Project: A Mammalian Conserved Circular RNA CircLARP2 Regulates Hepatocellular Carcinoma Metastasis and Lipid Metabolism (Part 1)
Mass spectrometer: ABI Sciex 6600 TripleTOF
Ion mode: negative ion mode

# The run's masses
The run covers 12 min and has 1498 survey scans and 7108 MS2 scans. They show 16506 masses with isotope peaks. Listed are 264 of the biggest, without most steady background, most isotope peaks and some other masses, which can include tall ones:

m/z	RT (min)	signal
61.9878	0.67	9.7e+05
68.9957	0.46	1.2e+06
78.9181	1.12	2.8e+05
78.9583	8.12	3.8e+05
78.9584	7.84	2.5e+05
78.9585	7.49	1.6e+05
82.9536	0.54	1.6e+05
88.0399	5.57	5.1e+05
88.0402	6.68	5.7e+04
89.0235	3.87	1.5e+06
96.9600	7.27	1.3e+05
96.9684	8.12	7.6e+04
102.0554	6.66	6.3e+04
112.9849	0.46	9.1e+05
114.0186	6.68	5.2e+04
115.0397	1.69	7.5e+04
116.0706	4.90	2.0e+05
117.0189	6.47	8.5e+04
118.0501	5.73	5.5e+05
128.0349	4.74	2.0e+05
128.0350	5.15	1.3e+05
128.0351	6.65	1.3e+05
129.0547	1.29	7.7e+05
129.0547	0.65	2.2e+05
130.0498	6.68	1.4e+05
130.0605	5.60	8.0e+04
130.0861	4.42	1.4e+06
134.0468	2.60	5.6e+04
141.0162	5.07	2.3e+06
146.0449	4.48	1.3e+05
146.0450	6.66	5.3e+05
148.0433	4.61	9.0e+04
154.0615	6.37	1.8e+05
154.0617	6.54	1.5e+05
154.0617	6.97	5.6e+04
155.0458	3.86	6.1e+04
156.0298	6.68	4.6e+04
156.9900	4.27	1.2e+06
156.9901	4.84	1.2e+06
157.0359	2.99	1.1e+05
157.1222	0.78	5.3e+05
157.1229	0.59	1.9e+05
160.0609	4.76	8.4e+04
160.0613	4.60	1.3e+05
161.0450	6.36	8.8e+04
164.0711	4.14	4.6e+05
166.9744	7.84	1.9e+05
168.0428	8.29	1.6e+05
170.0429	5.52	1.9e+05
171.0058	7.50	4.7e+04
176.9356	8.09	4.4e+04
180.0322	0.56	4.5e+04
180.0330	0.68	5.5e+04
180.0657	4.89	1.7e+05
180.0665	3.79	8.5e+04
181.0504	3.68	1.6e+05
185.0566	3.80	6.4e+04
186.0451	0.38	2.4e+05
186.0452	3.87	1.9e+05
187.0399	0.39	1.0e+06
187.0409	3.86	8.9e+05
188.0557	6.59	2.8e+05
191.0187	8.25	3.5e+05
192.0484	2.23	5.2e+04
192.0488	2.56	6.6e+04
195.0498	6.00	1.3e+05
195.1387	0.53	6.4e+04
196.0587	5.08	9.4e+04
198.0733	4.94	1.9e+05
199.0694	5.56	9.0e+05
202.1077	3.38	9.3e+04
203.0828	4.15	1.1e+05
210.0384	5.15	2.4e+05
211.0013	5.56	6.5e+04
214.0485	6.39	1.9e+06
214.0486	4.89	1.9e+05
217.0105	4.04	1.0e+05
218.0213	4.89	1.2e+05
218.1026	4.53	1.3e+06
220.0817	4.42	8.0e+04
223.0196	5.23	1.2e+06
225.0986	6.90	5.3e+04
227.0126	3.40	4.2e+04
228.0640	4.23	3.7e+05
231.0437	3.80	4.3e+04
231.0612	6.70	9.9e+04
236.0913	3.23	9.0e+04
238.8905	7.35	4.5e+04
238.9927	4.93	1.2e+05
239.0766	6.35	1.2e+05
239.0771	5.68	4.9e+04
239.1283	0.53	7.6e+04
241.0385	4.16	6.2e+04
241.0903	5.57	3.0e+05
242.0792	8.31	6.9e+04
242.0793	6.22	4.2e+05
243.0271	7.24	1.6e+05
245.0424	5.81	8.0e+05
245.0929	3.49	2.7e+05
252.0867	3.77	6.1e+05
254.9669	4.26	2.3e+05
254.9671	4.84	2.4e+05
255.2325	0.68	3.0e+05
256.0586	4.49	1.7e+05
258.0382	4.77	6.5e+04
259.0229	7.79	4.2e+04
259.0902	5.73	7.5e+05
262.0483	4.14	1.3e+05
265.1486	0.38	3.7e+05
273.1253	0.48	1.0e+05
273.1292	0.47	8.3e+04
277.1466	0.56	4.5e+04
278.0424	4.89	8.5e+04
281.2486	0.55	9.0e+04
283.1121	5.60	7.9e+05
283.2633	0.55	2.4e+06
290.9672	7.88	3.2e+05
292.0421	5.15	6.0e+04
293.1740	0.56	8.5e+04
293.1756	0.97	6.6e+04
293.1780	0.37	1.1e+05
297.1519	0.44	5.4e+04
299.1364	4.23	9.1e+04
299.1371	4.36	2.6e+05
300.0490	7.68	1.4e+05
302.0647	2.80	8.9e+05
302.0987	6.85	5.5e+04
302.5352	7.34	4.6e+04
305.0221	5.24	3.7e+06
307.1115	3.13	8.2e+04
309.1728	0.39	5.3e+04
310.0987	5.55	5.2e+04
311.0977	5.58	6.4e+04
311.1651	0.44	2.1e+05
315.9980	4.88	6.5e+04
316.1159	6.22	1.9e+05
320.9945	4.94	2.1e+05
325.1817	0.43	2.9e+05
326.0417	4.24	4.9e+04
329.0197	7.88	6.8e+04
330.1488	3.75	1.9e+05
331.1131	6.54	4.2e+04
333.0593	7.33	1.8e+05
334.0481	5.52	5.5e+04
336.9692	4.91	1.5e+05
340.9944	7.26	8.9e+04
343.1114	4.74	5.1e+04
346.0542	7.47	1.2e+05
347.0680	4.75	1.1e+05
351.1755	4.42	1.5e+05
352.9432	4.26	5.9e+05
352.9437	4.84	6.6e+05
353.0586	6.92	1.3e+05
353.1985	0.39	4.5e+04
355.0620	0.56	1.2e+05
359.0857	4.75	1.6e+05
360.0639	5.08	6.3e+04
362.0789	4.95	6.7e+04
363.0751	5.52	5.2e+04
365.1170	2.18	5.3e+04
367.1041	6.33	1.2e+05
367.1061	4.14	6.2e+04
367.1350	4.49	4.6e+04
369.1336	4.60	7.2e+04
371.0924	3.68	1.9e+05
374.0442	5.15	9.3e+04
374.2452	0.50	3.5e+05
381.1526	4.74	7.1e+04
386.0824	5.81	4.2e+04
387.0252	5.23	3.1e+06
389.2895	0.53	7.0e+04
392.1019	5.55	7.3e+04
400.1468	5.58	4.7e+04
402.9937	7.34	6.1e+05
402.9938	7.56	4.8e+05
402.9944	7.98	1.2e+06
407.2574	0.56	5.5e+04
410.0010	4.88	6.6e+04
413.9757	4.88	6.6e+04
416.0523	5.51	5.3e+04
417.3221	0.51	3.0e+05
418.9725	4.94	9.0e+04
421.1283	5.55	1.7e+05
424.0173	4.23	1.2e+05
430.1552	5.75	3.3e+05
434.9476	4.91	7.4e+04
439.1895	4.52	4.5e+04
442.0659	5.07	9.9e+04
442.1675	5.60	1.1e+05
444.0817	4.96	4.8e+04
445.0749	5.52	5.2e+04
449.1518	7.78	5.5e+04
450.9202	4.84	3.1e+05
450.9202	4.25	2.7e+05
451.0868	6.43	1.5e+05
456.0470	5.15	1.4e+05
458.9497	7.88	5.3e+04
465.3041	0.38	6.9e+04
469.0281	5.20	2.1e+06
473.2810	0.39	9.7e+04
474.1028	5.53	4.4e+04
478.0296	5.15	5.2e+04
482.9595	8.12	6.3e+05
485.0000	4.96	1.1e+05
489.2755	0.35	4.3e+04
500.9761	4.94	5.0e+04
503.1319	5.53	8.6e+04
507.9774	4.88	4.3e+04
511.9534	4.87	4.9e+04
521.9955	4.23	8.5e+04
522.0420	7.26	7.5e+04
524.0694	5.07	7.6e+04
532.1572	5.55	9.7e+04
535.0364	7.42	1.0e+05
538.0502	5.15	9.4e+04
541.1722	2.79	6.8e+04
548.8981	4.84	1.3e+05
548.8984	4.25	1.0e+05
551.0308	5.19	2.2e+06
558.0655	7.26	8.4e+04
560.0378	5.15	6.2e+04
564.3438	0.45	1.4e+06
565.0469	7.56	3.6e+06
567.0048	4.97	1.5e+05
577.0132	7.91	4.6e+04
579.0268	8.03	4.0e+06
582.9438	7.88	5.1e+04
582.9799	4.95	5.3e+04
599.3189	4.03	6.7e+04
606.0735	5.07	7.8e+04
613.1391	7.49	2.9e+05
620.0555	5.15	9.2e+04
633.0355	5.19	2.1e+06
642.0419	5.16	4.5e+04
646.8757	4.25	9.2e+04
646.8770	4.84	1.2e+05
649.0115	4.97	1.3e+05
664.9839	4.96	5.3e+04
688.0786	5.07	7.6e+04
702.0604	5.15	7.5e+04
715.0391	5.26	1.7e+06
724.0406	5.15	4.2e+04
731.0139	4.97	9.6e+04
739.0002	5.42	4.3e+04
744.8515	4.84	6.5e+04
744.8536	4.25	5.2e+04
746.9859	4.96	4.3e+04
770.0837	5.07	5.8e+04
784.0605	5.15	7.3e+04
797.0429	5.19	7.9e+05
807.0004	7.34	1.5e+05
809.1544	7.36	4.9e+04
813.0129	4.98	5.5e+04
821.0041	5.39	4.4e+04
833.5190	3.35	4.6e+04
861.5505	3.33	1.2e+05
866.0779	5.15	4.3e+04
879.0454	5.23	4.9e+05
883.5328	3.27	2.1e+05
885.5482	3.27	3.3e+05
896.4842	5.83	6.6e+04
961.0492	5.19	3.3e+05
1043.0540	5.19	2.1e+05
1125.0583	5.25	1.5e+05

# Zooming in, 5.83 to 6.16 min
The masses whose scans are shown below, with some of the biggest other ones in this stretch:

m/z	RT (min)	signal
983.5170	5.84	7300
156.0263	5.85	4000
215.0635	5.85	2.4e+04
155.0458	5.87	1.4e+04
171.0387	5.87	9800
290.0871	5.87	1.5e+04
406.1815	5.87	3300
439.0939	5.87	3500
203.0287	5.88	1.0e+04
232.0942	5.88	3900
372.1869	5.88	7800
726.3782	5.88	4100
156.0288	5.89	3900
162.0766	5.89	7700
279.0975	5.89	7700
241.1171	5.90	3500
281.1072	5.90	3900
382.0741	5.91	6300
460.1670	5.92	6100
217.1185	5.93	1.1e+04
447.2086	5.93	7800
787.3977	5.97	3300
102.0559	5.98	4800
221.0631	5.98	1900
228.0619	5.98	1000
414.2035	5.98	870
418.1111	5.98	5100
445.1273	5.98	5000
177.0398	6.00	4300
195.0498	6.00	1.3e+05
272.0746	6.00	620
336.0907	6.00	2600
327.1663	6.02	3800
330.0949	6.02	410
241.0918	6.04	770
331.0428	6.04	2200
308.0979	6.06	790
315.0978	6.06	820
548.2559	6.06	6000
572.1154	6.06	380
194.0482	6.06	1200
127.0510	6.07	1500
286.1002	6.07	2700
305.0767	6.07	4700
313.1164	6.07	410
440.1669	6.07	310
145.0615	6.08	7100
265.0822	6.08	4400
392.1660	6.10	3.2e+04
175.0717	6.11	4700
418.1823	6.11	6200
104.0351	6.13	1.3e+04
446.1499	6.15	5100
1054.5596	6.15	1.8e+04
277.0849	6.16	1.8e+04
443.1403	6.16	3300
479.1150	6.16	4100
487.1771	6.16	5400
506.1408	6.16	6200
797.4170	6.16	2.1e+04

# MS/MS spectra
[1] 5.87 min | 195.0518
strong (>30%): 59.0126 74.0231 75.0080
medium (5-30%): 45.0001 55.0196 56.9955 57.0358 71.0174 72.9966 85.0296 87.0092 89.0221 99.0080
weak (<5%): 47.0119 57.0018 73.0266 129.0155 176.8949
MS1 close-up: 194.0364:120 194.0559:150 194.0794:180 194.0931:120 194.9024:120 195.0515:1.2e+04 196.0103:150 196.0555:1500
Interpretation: Tentatively Gluconic acid, O=C(O)C(O)C(O)C(O)C(O)CO or a related isomer (C6H12O7, [M-H]-). Likely class: Organooxygen compounds.
Peak formulas, by exact mass:
  99.0080 C4H3O3-
  87.0092 C3H3O3-
  85.0296 C4H5O2-
  75.0080 C2H3O3-
  59.0126 C2H3O2-
  57.0358 C3H5O-
  55.0196 C3H3O-

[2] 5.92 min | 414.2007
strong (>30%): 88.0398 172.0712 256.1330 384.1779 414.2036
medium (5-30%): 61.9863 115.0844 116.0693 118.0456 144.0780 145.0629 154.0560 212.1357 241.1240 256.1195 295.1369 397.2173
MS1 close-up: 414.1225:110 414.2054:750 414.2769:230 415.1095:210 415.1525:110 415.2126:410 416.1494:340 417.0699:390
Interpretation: Low-mass fragments fit 172.0712 C6H10N3O3-, 88.0398 C3H6NO2-.

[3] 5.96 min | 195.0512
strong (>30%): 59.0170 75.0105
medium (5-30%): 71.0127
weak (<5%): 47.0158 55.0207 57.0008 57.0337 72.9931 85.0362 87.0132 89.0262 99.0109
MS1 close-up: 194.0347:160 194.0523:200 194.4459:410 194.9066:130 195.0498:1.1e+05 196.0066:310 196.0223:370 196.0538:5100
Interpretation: The ion is C6H11O7-. This scan alone may not settle the call. Much of the strong signal is not assigned to this ion.

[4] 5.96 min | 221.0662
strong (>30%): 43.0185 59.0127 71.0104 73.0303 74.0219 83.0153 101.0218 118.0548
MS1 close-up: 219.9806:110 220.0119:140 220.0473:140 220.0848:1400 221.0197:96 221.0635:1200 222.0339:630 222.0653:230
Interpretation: Tentative composition C8H13O7-.

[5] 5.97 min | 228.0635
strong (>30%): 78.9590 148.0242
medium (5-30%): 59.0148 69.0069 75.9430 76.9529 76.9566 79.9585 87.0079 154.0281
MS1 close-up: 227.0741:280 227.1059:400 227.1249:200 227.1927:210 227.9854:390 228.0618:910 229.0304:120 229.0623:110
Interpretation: Low-mass fragments fit 87.0079 C3H3O3-, 59.0148 C2H3O2-. Formula candidates: C6H15NO6P-, score 0.39.

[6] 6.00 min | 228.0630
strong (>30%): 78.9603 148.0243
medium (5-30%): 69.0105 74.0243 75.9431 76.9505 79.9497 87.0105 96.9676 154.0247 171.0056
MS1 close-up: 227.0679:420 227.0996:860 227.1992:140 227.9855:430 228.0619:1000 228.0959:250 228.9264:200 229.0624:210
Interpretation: Low-mass fragments fit 74.0243 C2H4NO2-, 69.0105 C2HN2O-. Formula candidates: C6H15NO6P-, score 0.28.

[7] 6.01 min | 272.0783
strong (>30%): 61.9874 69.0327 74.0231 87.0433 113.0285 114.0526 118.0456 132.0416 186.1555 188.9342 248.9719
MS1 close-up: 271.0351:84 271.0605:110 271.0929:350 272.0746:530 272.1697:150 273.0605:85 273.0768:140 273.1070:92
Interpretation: The ion is C11H14NO7-. This ion alone may not settle the call. Much of the strong signal is not assigned to this ion.

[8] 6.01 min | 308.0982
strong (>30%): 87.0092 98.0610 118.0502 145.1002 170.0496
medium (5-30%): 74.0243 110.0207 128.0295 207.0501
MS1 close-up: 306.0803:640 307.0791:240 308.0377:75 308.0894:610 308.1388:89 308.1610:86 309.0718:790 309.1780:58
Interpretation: Tentatively N-acetylneuraminate, CC(=O)NC1C(O)CC(O)(C(=O)O)OC1C(O)C(O)CO (C11H19NO9, [M-H]-).
Ranked candidates for C11H19NO9 [M-H]-:
  N-acetylneuraminate, CC(=O)NC1C(O)CC(O)(C(=O)O)OC1C(O)C(O)CO: 61%
  Aceneuramic acid, CC(=O)NC(C(O)CC(=O)C(=O)O)C(O)C(O)C(O)CO: 15%
  other: 24%
Peak formulas, by exact mass:
  207.0501 C7H11O7-
  118.0502 C4H8NO3-
  98.0610 C5H8NO-
  87.0092 C3H3O3-
  74.0243 C2H4NO2-

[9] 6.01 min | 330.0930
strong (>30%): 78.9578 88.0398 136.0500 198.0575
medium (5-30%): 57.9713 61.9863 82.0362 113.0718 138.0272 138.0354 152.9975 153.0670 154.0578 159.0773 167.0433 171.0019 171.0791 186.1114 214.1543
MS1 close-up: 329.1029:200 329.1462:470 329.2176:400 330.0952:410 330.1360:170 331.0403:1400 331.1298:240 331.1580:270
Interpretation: Tentative composition C10H15F3N3O6-. This ion alone may not settle the call. The spectrum may be mixed.
Peak formulas, by exact mass:
  186.1114 C7H15F3NO-
  171.0791 C4H12FN2O4-
  159.0773 C6H11N2O3-
  138.0272 C3H3F3N3-
  113.0718 C5H9N2O-
  88.0398 C3H6NO2-

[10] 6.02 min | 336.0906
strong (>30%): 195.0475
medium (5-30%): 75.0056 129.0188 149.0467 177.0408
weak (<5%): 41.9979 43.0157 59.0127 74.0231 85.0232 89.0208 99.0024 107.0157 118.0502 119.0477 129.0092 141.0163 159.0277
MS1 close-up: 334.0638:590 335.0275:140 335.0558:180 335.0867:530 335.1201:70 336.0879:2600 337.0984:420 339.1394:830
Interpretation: The ion is C12H18NO10-. This ion alone may not settle the call. Much of the strong signal is not assigned to this ion.

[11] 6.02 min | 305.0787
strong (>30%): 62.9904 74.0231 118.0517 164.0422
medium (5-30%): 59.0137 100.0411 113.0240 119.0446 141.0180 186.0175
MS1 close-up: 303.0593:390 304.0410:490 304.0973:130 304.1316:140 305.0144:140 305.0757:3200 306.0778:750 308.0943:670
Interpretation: Low-mass fragments fit 100.0411 C4H6NO2-, 59.0137 C2H3O2-.

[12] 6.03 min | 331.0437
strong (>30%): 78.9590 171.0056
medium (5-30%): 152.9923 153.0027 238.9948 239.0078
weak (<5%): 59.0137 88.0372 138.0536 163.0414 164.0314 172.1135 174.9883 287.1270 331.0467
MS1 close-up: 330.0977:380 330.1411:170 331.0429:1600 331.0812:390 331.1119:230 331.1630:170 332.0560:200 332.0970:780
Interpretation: C9H16O11P-; most likely C9H17O11P as [M-H]-. No structure assigned.
Peak formulas, by exact mass:
  331.0467 precursor
  238.9948 C6H8O8P- loss of C3H8O3
  174.9883 C5H3O7-
  171.0056 C3H8O6P-
  163.0414 C9H7O3-
  78.9590 O3P-
  59.0137 C2H3O2-

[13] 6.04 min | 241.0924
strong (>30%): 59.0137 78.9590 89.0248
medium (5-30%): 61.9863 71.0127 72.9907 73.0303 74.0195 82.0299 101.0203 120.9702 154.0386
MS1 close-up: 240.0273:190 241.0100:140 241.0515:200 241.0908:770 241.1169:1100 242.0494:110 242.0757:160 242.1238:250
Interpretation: Tentative composition C8H17O8-. This scan alone may not settle the call. The spectrum may be mixed.
Peak formulas, by exact mass:
  89.0248 C3H5O3-
  73.0303 C3H5O2-
  71.0127 C3H3O2-
  59.0137 C2H3O2-

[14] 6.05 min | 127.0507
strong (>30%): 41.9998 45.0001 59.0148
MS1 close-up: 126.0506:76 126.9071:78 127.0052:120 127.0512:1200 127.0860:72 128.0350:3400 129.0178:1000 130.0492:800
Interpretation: The ion is C5H7N2O2-.
Peak formulas, by exact mass:
  59.0148 C2H3O2- loss of C3H4N2
  41.9998 CNO- loss of C4H7NO

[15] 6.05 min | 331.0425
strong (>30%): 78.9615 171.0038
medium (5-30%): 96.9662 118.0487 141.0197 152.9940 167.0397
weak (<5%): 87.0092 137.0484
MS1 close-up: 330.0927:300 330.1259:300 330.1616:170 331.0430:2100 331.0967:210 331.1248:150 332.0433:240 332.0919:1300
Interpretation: The ion is C9H16O11P-. This scan alone may not settle the call. Much of the strong signal is not assigned to this ion.

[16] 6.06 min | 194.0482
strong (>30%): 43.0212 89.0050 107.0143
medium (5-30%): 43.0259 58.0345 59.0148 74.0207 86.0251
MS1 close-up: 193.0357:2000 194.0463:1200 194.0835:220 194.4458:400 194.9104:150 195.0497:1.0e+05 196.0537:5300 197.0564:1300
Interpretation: Low-mass fragments fit 86.0251 C3H4NO2-, 59.0148 C2H3O2-.

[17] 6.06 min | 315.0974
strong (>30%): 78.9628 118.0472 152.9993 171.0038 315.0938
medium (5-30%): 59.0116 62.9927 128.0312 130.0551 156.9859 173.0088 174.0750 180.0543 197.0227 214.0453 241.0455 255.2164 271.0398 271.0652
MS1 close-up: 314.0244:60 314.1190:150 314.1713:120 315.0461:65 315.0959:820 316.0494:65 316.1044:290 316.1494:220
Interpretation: Tentative composition C14H16N2NaO5-. This ion alone may not settle the call.

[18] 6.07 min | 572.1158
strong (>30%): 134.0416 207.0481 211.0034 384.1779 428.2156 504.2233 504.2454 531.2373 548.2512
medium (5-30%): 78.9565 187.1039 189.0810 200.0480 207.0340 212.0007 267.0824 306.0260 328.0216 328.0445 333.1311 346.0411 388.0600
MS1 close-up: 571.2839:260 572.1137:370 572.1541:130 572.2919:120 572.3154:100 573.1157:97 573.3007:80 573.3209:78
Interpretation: Tentative composition C19H23N7O12P-. This scan alone may not settle the call. The spectrum may be mixed.

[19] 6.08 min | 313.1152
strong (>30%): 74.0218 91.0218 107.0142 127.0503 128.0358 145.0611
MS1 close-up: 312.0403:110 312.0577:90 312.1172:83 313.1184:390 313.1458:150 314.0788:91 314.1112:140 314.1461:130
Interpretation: Tentative composition C12H17N4O6-.
Peak formulas, by exact mass:
  145.0611 C5H9N2O3-
  128.0358 C5H6NO3-
  127.0503 C5H7N2O2-

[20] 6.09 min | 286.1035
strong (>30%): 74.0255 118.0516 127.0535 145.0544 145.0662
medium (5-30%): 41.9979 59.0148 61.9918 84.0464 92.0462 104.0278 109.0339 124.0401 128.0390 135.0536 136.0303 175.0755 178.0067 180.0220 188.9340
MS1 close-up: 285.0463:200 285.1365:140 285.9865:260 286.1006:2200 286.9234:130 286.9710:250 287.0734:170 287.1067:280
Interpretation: Low-mass fragments fit 84.0464 C4H6NO-, 74.0255 C2H4NO2-, 59.0148 C2H3O2-.

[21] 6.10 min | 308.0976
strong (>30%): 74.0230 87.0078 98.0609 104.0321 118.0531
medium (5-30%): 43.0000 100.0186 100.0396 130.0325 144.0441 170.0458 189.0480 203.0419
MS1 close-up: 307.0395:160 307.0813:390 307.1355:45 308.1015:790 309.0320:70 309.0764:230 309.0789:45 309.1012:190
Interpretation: Tentatively N-acetylneuraminate, CC(=O)NC1C(O)CC(O)(C(=O)O)OC1C(O)C(O)CO or a related isomer (C11H19NO9, [M-H]-).
Ranked candidates for C11H19NO9 [M-H]-:
  N-acetylneuraminate, CC(=O)NC1C(O)CC(O)(C(=O)O)OC1C(O)C(O)CO: 45%
  Aceneuramic acid, CC(=O)NC(C(O)CC(=O)C(=O)O)C(O)C(O)C(O)CO: 5%
  other: 50%
Peak formulas, by exact mass:
  170.0458 C7H8NO4-
  144.0441 C9H6NO-
  100.0396 C4H6NO2-
  98.0609 C5H8NO-
  87.0078 C3H3O3-

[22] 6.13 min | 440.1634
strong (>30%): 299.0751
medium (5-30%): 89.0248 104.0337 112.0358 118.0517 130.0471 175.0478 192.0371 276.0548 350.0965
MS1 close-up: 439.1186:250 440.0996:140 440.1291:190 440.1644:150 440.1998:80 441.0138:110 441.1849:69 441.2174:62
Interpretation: C17H27N3NaO9-; most likely C17H29N3O9 as [M+Na-2H]-. No structure assigned. This ion alone may not settle the call. The spectrum may be mixed.
Peak formulas, by exact mass:
  175.0478 C7H8N2NaO2-
  130.0471 C3H9NNaO3-
  118.0517 C4H8NO3-
  89.0248 C3H5O3-

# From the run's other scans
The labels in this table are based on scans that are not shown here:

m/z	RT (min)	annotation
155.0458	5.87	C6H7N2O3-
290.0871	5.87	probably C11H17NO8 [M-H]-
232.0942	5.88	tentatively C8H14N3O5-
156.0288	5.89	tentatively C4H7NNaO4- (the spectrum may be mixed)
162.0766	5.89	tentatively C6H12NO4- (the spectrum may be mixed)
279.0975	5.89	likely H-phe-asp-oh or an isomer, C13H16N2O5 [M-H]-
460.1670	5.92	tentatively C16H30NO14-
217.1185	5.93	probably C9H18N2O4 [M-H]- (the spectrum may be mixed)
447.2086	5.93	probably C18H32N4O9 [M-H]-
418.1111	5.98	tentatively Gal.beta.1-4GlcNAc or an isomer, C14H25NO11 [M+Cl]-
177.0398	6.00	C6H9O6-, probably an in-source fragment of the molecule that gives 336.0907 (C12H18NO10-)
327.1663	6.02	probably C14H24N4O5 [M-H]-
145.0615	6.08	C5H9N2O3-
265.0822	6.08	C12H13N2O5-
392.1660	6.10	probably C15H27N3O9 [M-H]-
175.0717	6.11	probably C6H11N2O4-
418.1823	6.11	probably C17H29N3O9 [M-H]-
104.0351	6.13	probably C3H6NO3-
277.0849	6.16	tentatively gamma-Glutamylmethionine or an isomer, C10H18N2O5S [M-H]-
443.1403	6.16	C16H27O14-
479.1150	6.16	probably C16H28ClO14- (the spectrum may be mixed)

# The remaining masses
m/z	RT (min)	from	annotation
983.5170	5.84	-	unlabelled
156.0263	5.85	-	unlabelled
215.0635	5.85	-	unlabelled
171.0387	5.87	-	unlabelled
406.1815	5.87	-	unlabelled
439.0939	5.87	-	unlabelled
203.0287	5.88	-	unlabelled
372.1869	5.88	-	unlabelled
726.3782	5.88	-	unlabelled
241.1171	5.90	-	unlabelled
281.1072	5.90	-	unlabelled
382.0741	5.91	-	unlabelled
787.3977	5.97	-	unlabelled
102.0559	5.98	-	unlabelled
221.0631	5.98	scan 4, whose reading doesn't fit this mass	unlabelled
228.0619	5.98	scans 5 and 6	unlabelled
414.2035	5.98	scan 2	unlabelled
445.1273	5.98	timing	probably [M+NO3]- of the molecule that gives 418.1111 (tentatively Gal.beta.1-4GlcNAc or an isomer)
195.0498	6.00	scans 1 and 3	tentatively Gluconic acid or an isomer, C6H12O7 [M-H]-
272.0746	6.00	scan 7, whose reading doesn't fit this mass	unlabelled
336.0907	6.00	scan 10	probably C12H18NO10- (the spectrum may be mixed)
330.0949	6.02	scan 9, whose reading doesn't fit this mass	unlabelled
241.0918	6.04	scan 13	tentatively C8H17O8- (the spectrum may be mixed)
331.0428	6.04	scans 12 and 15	probably C9H17O11P [M-H]-
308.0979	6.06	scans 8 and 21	tentatively N-acetylneuraminate, C11H19NO9 [M-H]-
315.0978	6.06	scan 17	tentatively C14H16N2NaO5-
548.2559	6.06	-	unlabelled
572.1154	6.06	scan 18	tentatively C19H23N7O12P- (the spectrum may be mixed)
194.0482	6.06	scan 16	unlabelled
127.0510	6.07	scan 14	C5H7N2O2-
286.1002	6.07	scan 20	unlabelled
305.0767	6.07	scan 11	unlabelled
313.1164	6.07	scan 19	tentatively C12H17N4O6-
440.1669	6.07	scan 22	probably C17H29N3O9 [M+Na-2H]- (the spectrum may be mixed)
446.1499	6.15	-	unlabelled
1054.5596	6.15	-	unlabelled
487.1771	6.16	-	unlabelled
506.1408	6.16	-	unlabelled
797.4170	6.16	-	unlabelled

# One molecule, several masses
- At 5.98 min, 2 masses probably come from one molecule, tentatively Gal.beta.1-4GlcNAc or an isomer (C14H25NO11): 418.1111 [M+Cl]- and 445.1273 [M+NO3]-.